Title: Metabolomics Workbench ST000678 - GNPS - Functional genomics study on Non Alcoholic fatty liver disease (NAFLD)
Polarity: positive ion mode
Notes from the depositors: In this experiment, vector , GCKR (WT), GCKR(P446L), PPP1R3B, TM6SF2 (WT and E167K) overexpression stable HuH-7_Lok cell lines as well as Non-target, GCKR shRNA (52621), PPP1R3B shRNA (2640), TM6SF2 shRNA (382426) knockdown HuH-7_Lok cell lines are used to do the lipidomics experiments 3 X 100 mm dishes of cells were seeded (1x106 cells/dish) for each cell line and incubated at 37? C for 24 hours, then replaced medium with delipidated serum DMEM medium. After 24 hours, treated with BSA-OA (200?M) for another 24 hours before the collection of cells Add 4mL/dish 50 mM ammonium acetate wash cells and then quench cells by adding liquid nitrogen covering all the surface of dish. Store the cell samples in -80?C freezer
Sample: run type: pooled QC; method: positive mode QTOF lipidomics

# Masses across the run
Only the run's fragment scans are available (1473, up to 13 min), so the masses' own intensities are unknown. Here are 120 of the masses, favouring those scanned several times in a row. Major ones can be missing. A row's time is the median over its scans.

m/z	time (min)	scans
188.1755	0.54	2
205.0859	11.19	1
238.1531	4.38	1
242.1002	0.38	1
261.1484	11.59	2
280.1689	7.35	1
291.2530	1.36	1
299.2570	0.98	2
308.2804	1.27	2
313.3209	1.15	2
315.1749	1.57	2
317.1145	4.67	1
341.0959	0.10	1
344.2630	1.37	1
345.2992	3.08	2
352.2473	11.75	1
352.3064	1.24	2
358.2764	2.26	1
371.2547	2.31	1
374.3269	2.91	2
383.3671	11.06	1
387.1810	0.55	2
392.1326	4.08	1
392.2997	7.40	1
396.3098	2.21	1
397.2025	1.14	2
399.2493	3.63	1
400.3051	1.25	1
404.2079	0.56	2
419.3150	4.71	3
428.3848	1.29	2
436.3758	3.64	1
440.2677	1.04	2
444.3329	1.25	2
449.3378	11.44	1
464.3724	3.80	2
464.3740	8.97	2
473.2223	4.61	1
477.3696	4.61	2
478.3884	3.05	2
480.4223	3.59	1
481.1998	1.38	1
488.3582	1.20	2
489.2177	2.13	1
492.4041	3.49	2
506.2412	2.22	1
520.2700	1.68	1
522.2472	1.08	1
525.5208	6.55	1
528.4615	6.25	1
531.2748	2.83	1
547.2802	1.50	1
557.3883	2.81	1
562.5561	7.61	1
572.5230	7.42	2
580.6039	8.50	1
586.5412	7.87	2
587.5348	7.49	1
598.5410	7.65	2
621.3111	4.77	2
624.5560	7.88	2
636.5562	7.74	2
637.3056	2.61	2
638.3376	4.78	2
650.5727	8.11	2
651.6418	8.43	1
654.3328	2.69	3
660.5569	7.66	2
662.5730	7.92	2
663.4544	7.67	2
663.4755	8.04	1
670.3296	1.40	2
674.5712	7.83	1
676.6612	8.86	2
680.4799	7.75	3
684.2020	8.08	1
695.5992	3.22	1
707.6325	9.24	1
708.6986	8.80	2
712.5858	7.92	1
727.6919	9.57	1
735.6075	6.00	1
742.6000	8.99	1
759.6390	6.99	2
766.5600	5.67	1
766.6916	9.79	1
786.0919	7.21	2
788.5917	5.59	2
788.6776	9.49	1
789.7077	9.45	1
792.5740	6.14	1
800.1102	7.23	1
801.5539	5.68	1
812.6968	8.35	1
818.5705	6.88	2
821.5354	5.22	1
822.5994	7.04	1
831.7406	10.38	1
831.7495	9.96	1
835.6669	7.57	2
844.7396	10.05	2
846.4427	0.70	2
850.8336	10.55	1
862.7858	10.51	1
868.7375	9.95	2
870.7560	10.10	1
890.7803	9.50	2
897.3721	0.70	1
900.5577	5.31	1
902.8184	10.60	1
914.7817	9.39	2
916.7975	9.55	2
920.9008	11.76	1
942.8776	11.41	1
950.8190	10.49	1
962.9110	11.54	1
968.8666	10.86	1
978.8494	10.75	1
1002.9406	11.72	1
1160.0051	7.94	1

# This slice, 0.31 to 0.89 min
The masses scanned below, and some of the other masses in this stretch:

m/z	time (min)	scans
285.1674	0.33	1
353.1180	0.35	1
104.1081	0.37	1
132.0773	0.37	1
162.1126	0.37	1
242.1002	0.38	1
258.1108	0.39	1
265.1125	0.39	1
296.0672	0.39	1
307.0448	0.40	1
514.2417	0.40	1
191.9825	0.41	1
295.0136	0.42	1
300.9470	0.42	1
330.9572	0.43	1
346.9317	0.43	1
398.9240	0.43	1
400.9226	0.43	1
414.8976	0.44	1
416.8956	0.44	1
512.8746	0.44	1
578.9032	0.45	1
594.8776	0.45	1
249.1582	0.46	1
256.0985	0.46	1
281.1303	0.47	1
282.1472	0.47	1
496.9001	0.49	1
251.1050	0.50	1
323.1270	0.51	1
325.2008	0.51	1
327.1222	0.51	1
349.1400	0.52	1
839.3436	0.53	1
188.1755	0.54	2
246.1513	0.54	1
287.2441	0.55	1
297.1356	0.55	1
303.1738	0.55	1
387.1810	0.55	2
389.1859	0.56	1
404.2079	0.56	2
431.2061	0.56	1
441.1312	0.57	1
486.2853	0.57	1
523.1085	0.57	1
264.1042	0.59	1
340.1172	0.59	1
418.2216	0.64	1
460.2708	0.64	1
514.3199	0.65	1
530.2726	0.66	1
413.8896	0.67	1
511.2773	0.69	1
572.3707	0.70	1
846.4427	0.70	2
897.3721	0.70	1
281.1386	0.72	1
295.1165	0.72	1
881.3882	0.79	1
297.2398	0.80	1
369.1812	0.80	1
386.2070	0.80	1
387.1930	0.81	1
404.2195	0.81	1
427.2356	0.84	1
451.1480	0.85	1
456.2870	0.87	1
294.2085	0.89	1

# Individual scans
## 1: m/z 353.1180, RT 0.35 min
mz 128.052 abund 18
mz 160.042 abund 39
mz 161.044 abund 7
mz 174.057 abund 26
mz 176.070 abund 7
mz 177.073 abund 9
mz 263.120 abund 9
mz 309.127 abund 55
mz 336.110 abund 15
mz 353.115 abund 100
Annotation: Tentatively Benzylpenicilloic acid, CC1(C)SC(C(NC(=O)Cc2ccccc2)C(=O)O)NC1C(=O)O (C16H20N2O5S, [M+H]+). Estimated probability 0.68.
Candidates for C16H20N2O5S [M+H]+, with the chance of each: Benzylpenicilloic acid, CC1(C)SC(C(NC(=O)Cc2ccccc2)C(=O)O)NC1C(=O)O 68%; CC1(C)C(C(=O)O)N2C(=O)C(NC(=O)Cc3ccccc3)C2[SH]1O 7%; something else 25%
Assigned peaks: m/z 128.052 C6H10NS+; m/z 160.042 C6H10NO2S+; m/z 174.057 C7H12NO2S+; m/z 176.070 C10H10NO2+; m/z 177.073 C11H13S+; m/z 263.120 C14H19N2OS+ (C2H2O4 lost); m/z 309.127 C15H21N2O3S+ (CO2 lost); m/z 353.115 C16H21N2O5S+ precursor

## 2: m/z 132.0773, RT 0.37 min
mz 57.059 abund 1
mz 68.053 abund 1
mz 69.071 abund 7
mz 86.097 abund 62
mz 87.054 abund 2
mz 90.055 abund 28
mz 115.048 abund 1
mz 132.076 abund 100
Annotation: Ion formula C4H10N3O2+; adduct and structure open.

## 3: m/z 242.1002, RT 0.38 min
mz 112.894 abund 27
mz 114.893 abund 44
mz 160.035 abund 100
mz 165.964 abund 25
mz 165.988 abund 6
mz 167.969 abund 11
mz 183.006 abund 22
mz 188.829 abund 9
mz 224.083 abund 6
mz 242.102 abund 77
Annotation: Ion formula C9H17NNaO5+; adduct and structure open. This ion alone may not settle the call.

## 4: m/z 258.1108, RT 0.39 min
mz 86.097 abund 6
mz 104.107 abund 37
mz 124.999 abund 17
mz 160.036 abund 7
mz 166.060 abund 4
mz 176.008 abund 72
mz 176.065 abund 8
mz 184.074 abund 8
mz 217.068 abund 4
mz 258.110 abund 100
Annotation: Ion formula C8H21NO6P+; adduct and structure open.

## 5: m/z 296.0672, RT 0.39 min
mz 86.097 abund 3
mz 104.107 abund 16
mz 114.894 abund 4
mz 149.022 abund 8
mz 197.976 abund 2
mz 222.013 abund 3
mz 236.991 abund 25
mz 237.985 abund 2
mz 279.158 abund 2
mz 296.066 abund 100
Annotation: Tentatively Glycero-3-phosphocholine, C[N+](C)(C)CCOP(=O)([O-])OCC(O)CO (C8H20NO6P, [M+K]+). Estimated probability 0.52.
Assigned peaks: m/z 86.097 C5H12N+; m/z 104.107 C5H14NO+; m/z 236.991 C5H11KO6P+ (C3H9N lost); m/z 296.066 C8H20KNO6P+ precursor

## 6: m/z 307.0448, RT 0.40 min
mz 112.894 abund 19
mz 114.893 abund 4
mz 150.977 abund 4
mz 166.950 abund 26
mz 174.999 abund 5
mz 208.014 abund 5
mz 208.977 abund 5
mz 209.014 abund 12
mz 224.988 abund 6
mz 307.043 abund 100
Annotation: Likely inorganic or metal-containing ion. Estimated probability 0.80.

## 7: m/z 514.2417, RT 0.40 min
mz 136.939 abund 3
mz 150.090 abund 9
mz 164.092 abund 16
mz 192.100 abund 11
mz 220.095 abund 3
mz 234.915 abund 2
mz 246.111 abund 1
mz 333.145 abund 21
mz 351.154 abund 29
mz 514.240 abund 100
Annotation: [M+H]+ of C24H31N7O6, probably N-Acetylpuromycin, COc1ccc(CC(NC(C)=O)C(=O)NC2C(CO)OC(n3cnc4c(N(C)C)ncnc43)C2O)cc1. Estimated probability 0.76.
Candidates for C24H31N7O6 [M+H]+, with the chance of each: N-Acetylpuromycin, COc1ccc(CC(NC(C)=O)C(=O)NC2C(CO)OC(n3cnc4c(N(C)C)ncnc43)C2O)cc1 76%; something else 24%
Assigned peaks: m/z 150.090 C7H10N4+•; m/z 164.092 C6H14NO4+; m/z 192.100 C9H12N4O+•; m/z 351.154 C17H23N2O6+ (*C1OC(CO)C(NC(=O)C(Cc2ccc(OC)cc2)NC(C)=O)C1O); m/z 514.240 C24H32N7O6+ precursor

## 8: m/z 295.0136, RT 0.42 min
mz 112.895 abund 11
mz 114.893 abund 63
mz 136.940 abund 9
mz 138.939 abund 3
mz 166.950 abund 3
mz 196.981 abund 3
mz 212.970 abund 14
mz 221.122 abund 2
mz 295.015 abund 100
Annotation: Likely inorganic or metal-containing ion. Estimated probability 0.80.

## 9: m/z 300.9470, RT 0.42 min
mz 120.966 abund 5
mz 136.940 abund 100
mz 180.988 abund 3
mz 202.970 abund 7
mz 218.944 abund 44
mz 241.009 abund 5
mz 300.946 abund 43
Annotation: Likely inorganic or metal-containing ion. Estimated probability 0.80.

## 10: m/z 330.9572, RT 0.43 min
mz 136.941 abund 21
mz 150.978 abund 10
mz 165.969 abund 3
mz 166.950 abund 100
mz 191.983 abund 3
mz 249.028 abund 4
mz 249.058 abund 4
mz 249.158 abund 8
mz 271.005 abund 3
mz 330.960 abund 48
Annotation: Likely inorganic or metal-containing ion. Estimated probability 0.80.

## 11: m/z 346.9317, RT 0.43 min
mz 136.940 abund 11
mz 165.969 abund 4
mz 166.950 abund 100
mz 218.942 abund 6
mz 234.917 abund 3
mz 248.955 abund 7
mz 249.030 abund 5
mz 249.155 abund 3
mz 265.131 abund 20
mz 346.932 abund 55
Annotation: Likely inorganic or metal-containing ion. Estimated probability 0.80.

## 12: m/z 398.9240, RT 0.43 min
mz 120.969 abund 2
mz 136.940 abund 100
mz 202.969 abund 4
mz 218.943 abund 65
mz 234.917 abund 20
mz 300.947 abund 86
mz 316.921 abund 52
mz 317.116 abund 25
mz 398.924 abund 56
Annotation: Likely inorganic or metal-containing ion. Estimated probability 0.80.

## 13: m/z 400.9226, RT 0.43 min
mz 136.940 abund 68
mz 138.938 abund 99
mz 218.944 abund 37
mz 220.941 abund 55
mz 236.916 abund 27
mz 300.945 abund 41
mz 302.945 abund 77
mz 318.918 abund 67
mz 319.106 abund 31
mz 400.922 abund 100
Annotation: Likely inorganic or metal-containing ion. Estimated probability 0.80.

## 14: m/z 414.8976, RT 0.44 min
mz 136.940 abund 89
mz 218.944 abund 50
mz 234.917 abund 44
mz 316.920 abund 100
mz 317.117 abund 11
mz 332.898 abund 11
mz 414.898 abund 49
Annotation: Likely inorganic or metal-containing ion. Estimated probability 0.80.

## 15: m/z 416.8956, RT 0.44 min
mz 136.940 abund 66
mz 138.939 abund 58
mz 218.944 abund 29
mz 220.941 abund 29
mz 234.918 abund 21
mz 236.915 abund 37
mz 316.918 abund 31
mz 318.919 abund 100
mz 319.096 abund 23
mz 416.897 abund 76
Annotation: Likely inorganic or metal-containing ion. Estimated probability 0.80.

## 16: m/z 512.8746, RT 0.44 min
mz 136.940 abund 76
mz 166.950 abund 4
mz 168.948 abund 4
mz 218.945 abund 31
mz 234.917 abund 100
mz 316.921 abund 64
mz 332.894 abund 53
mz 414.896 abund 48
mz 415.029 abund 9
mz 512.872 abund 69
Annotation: Likely inorganic or metal-containing ion. Estimated probability 0.80.

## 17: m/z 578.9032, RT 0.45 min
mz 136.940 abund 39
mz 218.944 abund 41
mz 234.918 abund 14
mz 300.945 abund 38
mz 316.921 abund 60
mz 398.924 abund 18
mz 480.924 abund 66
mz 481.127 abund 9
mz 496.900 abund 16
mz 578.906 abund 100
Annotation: Likely inorganic or metal-containing ion. Estimated probability 0.80.

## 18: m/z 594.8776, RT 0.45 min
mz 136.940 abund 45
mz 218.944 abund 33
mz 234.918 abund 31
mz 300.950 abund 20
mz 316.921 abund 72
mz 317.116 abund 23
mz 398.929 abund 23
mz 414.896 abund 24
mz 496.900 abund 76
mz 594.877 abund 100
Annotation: Likely inorganic or metal-containing ion. Estimated probability 0.80.

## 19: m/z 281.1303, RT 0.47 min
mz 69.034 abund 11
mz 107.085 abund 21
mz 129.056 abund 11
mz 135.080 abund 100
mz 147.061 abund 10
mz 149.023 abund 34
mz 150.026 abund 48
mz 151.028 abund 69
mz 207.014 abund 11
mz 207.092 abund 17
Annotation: By mass alone: 107.085 C8H11+, 69.034 C4H5O+. No formula scored well. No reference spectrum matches.

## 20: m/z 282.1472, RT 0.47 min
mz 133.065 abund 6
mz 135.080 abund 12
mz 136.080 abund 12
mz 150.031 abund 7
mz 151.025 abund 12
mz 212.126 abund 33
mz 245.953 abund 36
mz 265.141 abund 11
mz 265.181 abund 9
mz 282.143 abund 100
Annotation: No formula scored well. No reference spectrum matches.

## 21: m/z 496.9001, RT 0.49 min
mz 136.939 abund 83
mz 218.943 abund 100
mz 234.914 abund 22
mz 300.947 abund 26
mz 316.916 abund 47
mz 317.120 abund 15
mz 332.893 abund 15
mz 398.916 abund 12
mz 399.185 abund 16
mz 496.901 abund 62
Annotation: Likely inorganic or metal-containing ion. Estimated probability 0.80.

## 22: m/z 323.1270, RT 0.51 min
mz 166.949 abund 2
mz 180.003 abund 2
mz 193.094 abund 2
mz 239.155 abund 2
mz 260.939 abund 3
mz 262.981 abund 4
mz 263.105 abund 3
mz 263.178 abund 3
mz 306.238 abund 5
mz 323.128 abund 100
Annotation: Losses from the precursor: C2H4O2 to 263.105. No formula scored well. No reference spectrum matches.

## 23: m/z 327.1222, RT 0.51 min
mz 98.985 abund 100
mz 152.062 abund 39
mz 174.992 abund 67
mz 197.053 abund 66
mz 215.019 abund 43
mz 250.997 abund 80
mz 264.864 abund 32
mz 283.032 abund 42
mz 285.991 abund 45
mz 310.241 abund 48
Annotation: No formula scored well. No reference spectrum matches.

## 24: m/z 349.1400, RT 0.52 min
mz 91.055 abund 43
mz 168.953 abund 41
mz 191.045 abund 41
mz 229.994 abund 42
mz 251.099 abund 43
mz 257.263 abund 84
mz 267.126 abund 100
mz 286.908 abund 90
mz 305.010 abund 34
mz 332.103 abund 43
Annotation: By mass alone: 91.055 C7H7+. No formula scored well. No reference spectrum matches.

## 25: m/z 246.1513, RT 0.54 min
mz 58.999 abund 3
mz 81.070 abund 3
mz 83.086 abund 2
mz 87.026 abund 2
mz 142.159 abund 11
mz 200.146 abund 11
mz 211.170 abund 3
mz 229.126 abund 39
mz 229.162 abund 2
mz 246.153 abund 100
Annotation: Tentatively 2-octyl-1,3-thiazolidine-4-carboxylic acid, CCCCCCCCC1NC(C(=O)O)CS1 (C12H23NO2S, [M+H]+). Estimated probability 0.69. Likely class: Carboxylic acids and derivatives.
Candidates for C12H23NO2S [M+H]+, with the chance of each: 2-octyl-1,3-thiazolidine-4-carboxylic acid, CCCCCCCCC1NC(C(=O)O)CS1 69%; something else 31%
Assigned peaks: m/z 81.070 C6H9+; m/z 83.086 C6H11+; m/z 87.026 C4H7S+; m/z 142.159 C9H20N+; m/z 200.146 C11H22NS+ (CH2O2 lost); m/z 229.126 C12H21O2S+ (NH3 lost); m/z 246.153 C12H24NO2S+ precursor

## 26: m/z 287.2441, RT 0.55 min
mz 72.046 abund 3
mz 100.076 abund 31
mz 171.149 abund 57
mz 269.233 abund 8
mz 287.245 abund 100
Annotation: Tentatively N1,N12-Diacetylspermine, CC(=O)NCCCNCCCCNCCCNC(C)=O (C14H30N4O2, [M+H]+). Estimated probability 0.68.
Candidates for C14H30N4O2 [M+H]+, with the chance of each: N1,N12-Diacetylspermine, CC(=O)NCCCNCCCCNCCCNC(C)=O 68%; something else 32%
Assigned peaks: m/z 100.076 C5H10NO+; m/z 171.149 C9H19N2O+; m/z 269.233 C14H29N4O+ (H2O lost); m/z 287.245 C14H31N4O2+ precursor

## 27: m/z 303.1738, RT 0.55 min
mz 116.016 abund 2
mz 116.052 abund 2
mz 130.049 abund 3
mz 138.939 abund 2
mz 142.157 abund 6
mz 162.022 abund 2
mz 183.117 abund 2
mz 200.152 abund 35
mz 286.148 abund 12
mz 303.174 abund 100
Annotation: Losses from the precursor: NH3 to 286.148. Ranked ion formulas (unconfirmed): C14H27N2O3S+ 0.89. If right, neutral C14H26N2O3S, [M+H]+. Assuming C14H27N2O3S+: peaks explained: 286.148 C14H24NO3S+, 162.022 C5H8NO3S+, 130.049 C5H8NO3+, 116.052 C5H10NS+, 116.016 C4H6NOS+. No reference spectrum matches.

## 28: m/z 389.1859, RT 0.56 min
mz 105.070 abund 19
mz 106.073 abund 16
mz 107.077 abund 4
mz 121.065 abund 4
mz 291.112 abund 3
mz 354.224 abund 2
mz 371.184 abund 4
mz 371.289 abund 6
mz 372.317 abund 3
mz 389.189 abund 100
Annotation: By mass alone: 121.065 C8H9O+, 105.070 C8H9+. No formula scored well. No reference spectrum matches.

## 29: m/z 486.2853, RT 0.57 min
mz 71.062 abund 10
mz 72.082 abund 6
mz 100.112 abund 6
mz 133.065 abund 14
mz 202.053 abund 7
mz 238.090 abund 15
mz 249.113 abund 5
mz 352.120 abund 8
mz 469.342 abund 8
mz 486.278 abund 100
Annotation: By mass alone: 100.112 C6H14N+, 72.082 C4H10N+. No formula scored well. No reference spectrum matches.

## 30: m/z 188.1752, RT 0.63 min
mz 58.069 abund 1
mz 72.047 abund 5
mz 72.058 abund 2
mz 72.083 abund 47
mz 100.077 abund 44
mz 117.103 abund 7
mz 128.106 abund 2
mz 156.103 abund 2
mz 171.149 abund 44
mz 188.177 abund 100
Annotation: Tentative composition C9H22N3O+. This scan alone may not settle the call.

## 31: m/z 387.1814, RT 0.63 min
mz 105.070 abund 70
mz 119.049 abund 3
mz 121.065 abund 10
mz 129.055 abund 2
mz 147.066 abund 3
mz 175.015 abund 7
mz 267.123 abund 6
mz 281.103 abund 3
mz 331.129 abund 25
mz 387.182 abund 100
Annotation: Tentatively Cc1ccc(C2OC3COC(c4ccc(C)cc4)OC3C(C(O)CO)O2)cc1 (C22H26O6, [M+H]+). Estimated probability 0.51.
Candidates for C22H26O6 [M+H]+, with the chance of each: Cc1ccc(C2OC3COC(c4ccc(C)cc4)OC3C(C(O)CO)O2)cc1 51%; Cc1ccc(C2OCC(C(O)C(O)C3COC(c4ccc(C)cc4)O3)O2)cc1 5%; something else 44%
Assigned peaks: m/z 105.070 C8H9+; m/z 119.049 C8H7O+; m/z 121.065 C8H9O+; m/z 267.123 C14H19O5+; m/z 281.103 C14H17O6+; m/z 387.182 C22H27O6+ precursor

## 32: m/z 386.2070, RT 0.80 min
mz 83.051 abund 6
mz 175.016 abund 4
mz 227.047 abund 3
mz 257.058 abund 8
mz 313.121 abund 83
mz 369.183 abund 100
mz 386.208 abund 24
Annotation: Tentative composition C19H33NO5P+. Estimated probability 0.57.
Assigned peaks: m/z 175.016 C6H8O4P+; m/z 257.058 C11H14O5P+; m/z 313.121 C15H22O5P+ (C4H11N lost); m/z 369.183 C19H30O5P+ (NH3 lost); m/z 386.208 C19H33NO5P+ precursor

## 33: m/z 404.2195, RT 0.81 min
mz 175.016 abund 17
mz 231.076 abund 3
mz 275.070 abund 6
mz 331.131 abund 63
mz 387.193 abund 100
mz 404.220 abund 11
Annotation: Likely metal adduct ion. Estimated probability 0.57.

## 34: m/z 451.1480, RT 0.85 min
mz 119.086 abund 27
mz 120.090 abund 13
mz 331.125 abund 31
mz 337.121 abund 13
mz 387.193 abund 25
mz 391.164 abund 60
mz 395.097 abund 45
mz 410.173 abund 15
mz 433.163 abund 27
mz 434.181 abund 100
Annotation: By mass alone: 119.086 C9H11+. No formula scored well. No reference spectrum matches.

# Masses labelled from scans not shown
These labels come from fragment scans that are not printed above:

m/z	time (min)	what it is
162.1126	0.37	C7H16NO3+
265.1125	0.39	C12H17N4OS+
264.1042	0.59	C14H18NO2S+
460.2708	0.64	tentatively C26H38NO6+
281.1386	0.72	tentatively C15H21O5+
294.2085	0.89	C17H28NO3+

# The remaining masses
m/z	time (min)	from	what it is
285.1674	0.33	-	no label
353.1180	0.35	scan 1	tentatively Benzylpenicilloic acid, C16H20N2O5S [M+H]+
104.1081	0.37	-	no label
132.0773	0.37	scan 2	probably C4H10N3O2+
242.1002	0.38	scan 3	probably C9H17NNaO5+
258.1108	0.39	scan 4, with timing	probably [M+H]+ of the molecule that gives 296.0672 (tentatively Glycero-3-phosphocholine)
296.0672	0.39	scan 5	tentatively Glycero-3-phosphocholine, C8H20NO6P [M+K]+
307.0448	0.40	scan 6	probably an inorganic or metal-containing ion
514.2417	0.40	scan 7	likely N-Acetylpuromycin, C24H31N7O6 [M+H]+
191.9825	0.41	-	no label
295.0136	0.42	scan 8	probably an inorganic or metal-containing ion
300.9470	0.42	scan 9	probably an inorganic or metal-containing ion
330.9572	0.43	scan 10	probably an inorganic or metal-containing ion
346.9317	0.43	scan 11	probably an inorganic or metal-containing ion
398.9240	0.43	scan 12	probably an inorganic or metal-containing ion
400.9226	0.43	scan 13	probably an inorganic or metal-containing ion
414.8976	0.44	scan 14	probably an inorganic or metal-containing ion
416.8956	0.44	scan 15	probably an inorganic or metal-containing ion
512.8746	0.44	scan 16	probably an inorganic or metal-containing ion
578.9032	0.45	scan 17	probably an inorganic or metal-containing ion
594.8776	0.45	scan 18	probably an inorganic or metal-containing ion
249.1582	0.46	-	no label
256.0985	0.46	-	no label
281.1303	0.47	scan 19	no label
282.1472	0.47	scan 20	no label
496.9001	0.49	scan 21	probably an inorganic or metal-containing ion
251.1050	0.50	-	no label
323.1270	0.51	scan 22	no label
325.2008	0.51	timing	probably [M+K]+ of the molecule that gives 287.2441 (tentatively N1,N12-Diacetylspermine)
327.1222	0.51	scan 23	no label
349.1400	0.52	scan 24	no label
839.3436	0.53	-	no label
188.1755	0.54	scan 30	tentatively C9H22N3O+
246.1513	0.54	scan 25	tentatively 2-octyl-1,3-thiazolidine-4-carboxylic acid, C12H23NO2S [M+H]+
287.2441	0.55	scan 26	tentatively N1,N12-Diacetylspermine, C14H30N4O2 [M+H]+
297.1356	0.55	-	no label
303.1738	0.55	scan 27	no label
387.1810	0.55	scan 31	tentatively Cc1ccc(C2OC3COC(c4ccc(C)cc4)OC3C(C(O)CO)O2)cc1, C22H26O6 [M+H]+
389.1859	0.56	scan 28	no label
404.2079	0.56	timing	probably [M+NH4]+ of the molecule that gives 387.1810 (C22H26O6)
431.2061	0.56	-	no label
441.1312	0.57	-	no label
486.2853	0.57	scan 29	no label
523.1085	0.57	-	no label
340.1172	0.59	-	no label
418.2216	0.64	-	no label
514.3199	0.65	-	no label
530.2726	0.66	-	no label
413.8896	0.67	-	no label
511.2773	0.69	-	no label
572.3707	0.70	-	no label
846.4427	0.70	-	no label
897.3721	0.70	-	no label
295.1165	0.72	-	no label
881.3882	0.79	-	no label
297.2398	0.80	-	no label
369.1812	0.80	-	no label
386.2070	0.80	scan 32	tentatively C19H33NO5P+
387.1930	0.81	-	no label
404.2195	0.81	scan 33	probably a metal adduct ion
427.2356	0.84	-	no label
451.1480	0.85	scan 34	no label
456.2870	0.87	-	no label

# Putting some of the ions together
- At 0.39 min, 2 masses probably come from one molecule, tentatively Glycero-3-phosphocholine (C8H20NO6P): 296.0672 [M+K]+ and 258.1108 [M+H]+.
- At 0.55 min, 2 masses probably come from one molecule, tentatively N1,N12-Diacetylspermine (C14H30N4O2): 287.2441 [M+H]+ and 325.2008 [M+K]+.
- At 0.55 min, 2 masses probably come from one molecule, tentatively Cc1ccc(C2OC3COC(c4ccc(C)cc4)OC3C(C(O)CO)O2)cc1 (C22H26O6): 387.1810 [M+H]+ and 404.2079 [M+NH4]+.